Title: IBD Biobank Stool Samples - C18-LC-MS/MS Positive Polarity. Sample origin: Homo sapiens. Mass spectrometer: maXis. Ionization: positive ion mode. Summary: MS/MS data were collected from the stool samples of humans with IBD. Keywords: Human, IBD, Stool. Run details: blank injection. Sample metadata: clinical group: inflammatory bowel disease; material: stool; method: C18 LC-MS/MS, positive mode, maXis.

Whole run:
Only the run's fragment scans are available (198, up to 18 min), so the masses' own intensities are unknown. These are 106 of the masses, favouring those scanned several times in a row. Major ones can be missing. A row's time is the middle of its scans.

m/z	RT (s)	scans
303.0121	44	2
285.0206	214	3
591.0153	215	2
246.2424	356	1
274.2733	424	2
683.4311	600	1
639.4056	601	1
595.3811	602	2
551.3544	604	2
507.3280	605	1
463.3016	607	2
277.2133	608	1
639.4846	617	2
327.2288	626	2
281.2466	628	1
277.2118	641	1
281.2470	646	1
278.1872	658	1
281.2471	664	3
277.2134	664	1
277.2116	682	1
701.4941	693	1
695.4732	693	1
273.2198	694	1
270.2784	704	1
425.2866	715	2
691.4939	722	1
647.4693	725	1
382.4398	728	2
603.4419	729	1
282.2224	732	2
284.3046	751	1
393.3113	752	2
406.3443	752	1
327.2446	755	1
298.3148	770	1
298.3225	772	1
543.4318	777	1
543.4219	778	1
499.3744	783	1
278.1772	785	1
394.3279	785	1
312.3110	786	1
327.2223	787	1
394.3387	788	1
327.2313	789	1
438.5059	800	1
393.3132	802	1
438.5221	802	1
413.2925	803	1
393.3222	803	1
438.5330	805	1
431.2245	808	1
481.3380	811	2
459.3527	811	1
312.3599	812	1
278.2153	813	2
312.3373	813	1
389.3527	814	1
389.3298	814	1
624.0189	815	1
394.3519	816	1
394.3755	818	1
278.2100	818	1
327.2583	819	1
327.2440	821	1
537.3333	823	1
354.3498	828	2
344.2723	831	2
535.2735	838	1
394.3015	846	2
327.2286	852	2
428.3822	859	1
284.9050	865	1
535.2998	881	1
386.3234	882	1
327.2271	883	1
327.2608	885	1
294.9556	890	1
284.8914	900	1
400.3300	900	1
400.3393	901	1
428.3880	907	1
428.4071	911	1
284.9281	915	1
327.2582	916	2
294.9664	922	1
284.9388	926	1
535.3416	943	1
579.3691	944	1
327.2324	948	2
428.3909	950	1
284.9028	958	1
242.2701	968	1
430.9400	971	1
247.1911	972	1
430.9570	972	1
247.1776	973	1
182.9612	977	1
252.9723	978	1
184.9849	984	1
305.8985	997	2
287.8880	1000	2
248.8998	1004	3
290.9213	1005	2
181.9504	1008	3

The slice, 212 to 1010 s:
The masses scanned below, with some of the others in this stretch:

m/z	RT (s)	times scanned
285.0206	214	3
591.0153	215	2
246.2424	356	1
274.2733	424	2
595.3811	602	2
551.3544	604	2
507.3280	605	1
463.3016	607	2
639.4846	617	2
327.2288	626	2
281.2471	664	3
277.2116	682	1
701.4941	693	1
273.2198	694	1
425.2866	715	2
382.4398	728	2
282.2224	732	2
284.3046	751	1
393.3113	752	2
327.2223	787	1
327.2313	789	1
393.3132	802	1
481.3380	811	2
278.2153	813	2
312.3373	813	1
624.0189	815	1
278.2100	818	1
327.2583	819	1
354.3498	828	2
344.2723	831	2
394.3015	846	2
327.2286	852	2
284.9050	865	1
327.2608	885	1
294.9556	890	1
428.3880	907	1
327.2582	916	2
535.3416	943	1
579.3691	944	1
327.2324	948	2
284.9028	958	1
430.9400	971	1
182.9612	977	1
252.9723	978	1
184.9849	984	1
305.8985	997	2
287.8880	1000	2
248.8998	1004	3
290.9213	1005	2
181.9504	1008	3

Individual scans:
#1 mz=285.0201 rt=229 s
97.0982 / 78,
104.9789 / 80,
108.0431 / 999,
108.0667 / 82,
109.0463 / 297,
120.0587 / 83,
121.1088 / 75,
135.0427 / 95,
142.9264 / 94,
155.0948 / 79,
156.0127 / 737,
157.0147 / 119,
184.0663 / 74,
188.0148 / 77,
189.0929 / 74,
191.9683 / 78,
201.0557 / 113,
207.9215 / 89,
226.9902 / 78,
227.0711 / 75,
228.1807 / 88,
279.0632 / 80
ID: [M+H]+ of C10H9ClN4O2S; best candidate, uncertain: Sulfaclozine, Nc1ccc(S(=O)(=O)Nc2cncc(Cl)n2)cc1.

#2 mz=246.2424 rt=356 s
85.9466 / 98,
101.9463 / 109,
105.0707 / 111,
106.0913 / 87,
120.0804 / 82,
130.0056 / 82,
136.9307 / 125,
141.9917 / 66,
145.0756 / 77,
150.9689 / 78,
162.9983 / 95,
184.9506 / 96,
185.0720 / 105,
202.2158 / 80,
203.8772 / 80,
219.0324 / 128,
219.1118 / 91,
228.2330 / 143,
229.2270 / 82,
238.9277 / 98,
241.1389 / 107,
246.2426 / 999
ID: Best ion formula, uncertain: C14H32NO2+.

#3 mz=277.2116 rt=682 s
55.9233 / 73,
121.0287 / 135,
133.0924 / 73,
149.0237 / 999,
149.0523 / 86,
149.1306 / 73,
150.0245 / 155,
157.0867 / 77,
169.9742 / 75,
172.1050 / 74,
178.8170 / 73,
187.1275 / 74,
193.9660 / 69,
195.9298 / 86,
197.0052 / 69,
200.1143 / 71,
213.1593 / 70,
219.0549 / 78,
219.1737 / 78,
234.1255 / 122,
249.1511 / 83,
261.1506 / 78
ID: No formula scored well. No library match.

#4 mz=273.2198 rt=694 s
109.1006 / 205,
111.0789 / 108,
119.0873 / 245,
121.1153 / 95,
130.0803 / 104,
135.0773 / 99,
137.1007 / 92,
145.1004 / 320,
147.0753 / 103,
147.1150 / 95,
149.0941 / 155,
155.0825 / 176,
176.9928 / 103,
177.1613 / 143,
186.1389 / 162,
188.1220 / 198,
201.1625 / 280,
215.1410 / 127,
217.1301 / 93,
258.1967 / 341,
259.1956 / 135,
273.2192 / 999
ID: Best ion formula, uncertain: C19H29O+.

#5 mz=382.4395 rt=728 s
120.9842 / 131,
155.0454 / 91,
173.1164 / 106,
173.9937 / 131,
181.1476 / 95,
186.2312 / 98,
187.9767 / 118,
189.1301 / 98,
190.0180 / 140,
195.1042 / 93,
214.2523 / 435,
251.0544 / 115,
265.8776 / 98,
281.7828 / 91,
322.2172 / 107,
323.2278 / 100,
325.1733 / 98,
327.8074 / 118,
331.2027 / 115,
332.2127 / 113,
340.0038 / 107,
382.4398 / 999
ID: Best ion formula, uncertain: C26H56N+.

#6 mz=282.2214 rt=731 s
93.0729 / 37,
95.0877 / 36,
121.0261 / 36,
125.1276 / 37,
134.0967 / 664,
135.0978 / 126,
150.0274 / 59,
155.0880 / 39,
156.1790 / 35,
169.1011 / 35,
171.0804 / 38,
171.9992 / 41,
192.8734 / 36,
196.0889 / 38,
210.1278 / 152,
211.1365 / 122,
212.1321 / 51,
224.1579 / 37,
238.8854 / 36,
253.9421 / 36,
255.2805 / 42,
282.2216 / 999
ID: Tentatively DBDPA, CC(C)(C)c1ccc(Nc2ccc(C(C)(C)C)cc2)cc1 or a related isomer (C20H27N, [M+H]+).
Possible structures for C20H27N [M+H]+ (probability):
- 0.42 DBDPA, CC(C)(C)c1ccc(Nc2ccc(C(C)(C)C)cc2)cc1
- 0.31 N-phenyl-4-(2,4,4-trimethylpentan-2-yl)aniline, CC(C)(C)CC(C)(C)c1ccc(Nc2ccccc2)cc1
- 0.27 other

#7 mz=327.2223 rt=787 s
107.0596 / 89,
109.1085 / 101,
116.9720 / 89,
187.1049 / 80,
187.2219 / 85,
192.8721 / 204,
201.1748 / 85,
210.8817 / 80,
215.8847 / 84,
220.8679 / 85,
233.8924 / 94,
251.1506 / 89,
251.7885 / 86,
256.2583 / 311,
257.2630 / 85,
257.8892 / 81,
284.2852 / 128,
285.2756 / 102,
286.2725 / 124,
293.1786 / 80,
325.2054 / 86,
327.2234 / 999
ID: Small ions: 107.0596 C6H7N2+. No formula scored well. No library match.

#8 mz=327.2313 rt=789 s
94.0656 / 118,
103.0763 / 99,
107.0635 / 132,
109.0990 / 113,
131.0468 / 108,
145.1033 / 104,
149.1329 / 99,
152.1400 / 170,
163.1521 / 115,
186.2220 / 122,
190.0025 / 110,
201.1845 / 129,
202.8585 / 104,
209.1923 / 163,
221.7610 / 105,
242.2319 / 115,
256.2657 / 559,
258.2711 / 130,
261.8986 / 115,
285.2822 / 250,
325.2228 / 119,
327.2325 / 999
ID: Best ion formula, uncertain: C22H31O2+. Much of the strong signal is not assigned to this ion.

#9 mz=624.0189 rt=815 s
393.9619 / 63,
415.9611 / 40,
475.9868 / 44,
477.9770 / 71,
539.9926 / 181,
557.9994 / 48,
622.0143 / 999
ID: Likely inorganic or metal-containing ion.

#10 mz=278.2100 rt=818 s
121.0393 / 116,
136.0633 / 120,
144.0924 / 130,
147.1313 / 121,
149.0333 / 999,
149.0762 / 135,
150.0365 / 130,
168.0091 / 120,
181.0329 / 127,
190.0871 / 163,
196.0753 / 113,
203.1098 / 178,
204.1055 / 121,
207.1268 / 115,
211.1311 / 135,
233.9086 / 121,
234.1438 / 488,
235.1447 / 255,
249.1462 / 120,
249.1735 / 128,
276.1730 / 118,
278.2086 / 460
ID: Best ion formula, uncertain: C17H28NO2+. Much of the strong signal is not assigned to this ion.

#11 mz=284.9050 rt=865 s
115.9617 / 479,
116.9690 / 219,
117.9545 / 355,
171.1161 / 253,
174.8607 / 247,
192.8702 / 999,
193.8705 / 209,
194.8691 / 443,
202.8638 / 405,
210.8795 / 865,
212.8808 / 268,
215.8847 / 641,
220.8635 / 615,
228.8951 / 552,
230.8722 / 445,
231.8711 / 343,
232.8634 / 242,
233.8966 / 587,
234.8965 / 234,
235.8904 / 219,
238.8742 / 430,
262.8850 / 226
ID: Best ion formula, uncertain: C7H4Cl3N2O2S+. Much of the strong signal is not assigned to this ion.

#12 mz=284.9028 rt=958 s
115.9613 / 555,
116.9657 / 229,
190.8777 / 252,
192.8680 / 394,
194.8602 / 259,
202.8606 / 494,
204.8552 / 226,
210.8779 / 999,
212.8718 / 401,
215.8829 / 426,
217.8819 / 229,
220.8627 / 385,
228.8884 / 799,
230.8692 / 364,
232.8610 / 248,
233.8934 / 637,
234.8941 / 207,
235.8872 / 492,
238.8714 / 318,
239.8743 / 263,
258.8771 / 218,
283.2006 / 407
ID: Likely inorganic or metal-containing ion.

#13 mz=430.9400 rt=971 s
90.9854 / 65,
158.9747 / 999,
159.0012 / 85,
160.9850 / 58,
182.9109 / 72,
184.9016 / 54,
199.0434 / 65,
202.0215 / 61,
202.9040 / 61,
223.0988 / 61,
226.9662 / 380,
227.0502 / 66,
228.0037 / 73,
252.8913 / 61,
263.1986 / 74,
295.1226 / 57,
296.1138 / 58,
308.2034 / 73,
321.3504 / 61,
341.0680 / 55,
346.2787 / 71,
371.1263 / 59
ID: Best ion formula, uncertain: C17H14BrCl2O4+. A better scan would help confirm this.

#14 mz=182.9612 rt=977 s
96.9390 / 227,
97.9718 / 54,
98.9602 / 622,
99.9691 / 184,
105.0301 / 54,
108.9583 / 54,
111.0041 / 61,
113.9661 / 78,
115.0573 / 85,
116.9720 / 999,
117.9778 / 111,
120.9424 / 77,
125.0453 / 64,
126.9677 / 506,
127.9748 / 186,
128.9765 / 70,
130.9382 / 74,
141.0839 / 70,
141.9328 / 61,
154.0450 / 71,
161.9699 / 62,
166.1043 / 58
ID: Likely inorganic or metal-containing ion.

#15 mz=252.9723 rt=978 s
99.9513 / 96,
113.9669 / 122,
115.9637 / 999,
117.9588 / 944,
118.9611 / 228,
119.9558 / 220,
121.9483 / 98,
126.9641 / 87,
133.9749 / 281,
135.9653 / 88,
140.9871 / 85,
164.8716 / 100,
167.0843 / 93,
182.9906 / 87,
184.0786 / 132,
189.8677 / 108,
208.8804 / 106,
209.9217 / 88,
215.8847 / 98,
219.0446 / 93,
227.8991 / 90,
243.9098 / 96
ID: Likely inorganic or metal-containing ion. A better scan would help confirm this.

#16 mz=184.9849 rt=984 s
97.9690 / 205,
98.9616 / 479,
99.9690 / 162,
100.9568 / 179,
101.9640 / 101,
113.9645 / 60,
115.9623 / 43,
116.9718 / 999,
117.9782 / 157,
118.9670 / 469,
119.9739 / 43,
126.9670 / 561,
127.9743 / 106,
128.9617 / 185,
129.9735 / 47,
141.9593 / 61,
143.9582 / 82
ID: Likely inorganic or metal-containing ion.

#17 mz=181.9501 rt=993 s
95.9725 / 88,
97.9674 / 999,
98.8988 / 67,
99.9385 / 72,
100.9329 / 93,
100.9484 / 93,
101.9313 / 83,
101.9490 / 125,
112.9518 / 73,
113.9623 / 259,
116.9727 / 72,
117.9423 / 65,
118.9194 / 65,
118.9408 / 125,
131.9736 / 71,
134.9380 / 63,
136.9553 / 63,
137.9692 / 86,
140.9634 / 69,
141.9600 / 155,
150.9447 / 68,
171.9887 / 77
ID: Likely inorganic or metal-containing ion. A better scan would help confirm this.

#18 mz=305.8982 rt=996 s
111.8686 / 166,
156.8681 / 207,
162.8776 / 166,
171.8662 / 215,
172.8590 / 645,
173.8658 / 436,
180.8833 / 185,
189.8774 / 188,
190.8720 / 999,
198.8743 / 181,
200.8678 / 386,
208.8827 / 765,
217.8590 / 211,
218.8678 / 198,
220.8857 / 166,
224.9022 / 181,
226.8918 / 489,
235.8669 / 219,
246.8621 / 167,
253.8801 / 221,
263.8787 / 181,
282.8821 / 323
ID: Likely inorganic or metal-containing ion. A better scan would help confirm this.

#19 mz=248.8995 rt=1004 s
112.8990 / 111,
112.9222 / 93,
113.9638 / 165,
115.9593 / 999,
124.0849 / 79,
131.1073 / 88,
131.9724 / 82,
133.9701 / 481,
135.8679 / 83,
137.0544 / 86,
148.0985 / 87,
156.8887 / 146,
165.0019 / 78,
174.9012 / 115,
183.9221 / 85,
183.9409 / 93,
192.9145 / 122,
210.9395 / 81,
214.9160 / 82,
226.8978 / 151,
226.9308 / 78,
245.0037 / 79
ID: Likely inorganic or metal-containing ion. A better scan would help confirm this.

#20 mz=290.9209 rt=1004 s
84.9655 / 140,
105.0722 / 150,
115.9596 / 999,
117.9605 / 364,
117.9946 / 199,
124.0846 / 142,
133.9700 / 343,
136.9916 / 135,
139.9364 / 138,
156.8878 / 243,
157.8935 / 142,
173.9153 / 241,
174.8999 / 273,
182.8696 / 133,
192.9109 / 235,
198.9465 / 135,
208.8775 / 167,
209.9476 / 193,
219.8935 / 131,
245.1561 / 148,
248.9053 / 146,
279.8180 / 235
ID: Likely inorganic or metal-containing ion.

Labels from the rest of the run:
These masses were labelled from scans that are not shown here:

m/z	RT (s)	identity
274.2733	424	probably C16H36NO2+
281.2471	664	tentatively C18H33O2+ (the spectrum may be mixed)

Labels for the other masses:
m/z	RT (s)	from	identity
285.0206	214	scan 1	tentatively Sulfaclozine, C10H9ClN4O2S [M+H]+, often an added standard
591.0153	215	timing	probably [2M+Na]+ of the molecule that gives 285.0206 (tentatively Sulfaclozine), often an added standard
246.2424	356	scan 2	tentatively C14H32NO2+
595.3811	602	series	probably a PEG-type polymer or detergent, in a series with steps of C2H4O
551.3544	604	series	probably a PEG-type polymer or detergent, in a series with steps of C2H4O
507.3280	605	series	probably a PEG-type polymer or detergent, in a series with steps of C2H4O
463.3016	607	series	probably a PEG-type polymer or detergent, in a series with steps of C2H4O
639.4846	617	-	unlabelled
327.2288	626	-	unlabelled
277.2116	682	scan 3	unlabelled
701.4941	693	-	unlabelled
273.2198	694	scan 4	tentatively C19H29O+
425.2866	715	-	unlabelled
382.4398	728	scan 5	tentatively C26H56N+
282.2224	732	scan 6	tentatively DBDPA or an isomer, C20H27N [M+H]+, usually a lab contaminant
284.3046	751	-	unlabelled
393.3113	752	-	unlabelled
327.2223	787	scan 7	unlabelled
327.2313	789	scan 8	tentatively C22H31O2+ (the spectrum may be mixed)
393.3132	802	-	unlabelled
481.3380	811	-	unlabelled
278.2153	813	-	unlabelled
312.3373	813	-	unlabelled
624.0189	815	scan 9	probably an inorganic or metal-containing ion
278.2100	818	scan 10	tentatively C17H28NO2+ (the spectrum may be mixed)
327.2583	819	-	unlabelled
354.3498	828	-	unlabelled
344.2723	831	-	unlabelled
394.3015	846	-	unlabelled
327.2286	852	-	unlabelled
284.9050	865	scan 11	tentatively C7H4Cl3N2O2S+ (the spectrum may be mixed)
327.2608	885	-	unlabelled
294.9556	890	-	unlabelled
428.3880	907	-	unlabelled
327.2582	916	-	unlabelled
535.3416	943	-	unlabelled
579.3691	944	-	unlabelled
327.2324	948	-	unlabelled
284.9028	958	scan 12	probably an inorganic or metal-containing ion
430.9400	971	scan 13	tentatively C17H14BrCl2O4+
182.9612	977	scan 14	probably an inorganic or metal-containing ion
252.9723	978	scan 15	probably an inorganic or metal-containing ion
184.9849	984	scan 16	probably an inorganic or metal-containing ion
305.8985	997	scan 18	probably an inorganic or metal-containing ion
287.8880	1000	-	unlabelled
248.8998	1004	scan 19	probably an inorganic or metal-containing ion
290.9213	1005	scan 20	probably an inorganic or metal-containing ion
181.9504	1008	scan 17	probably an inorganic or metal-containing ion

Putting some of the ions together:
- At 214 s, 2 masses probably come from one molecule, tentatively Sulfaclozine (C10H9ClN4O2S), often an added standard: 285.0206 [M+H]+ and 591.0153 [2M+Na]+.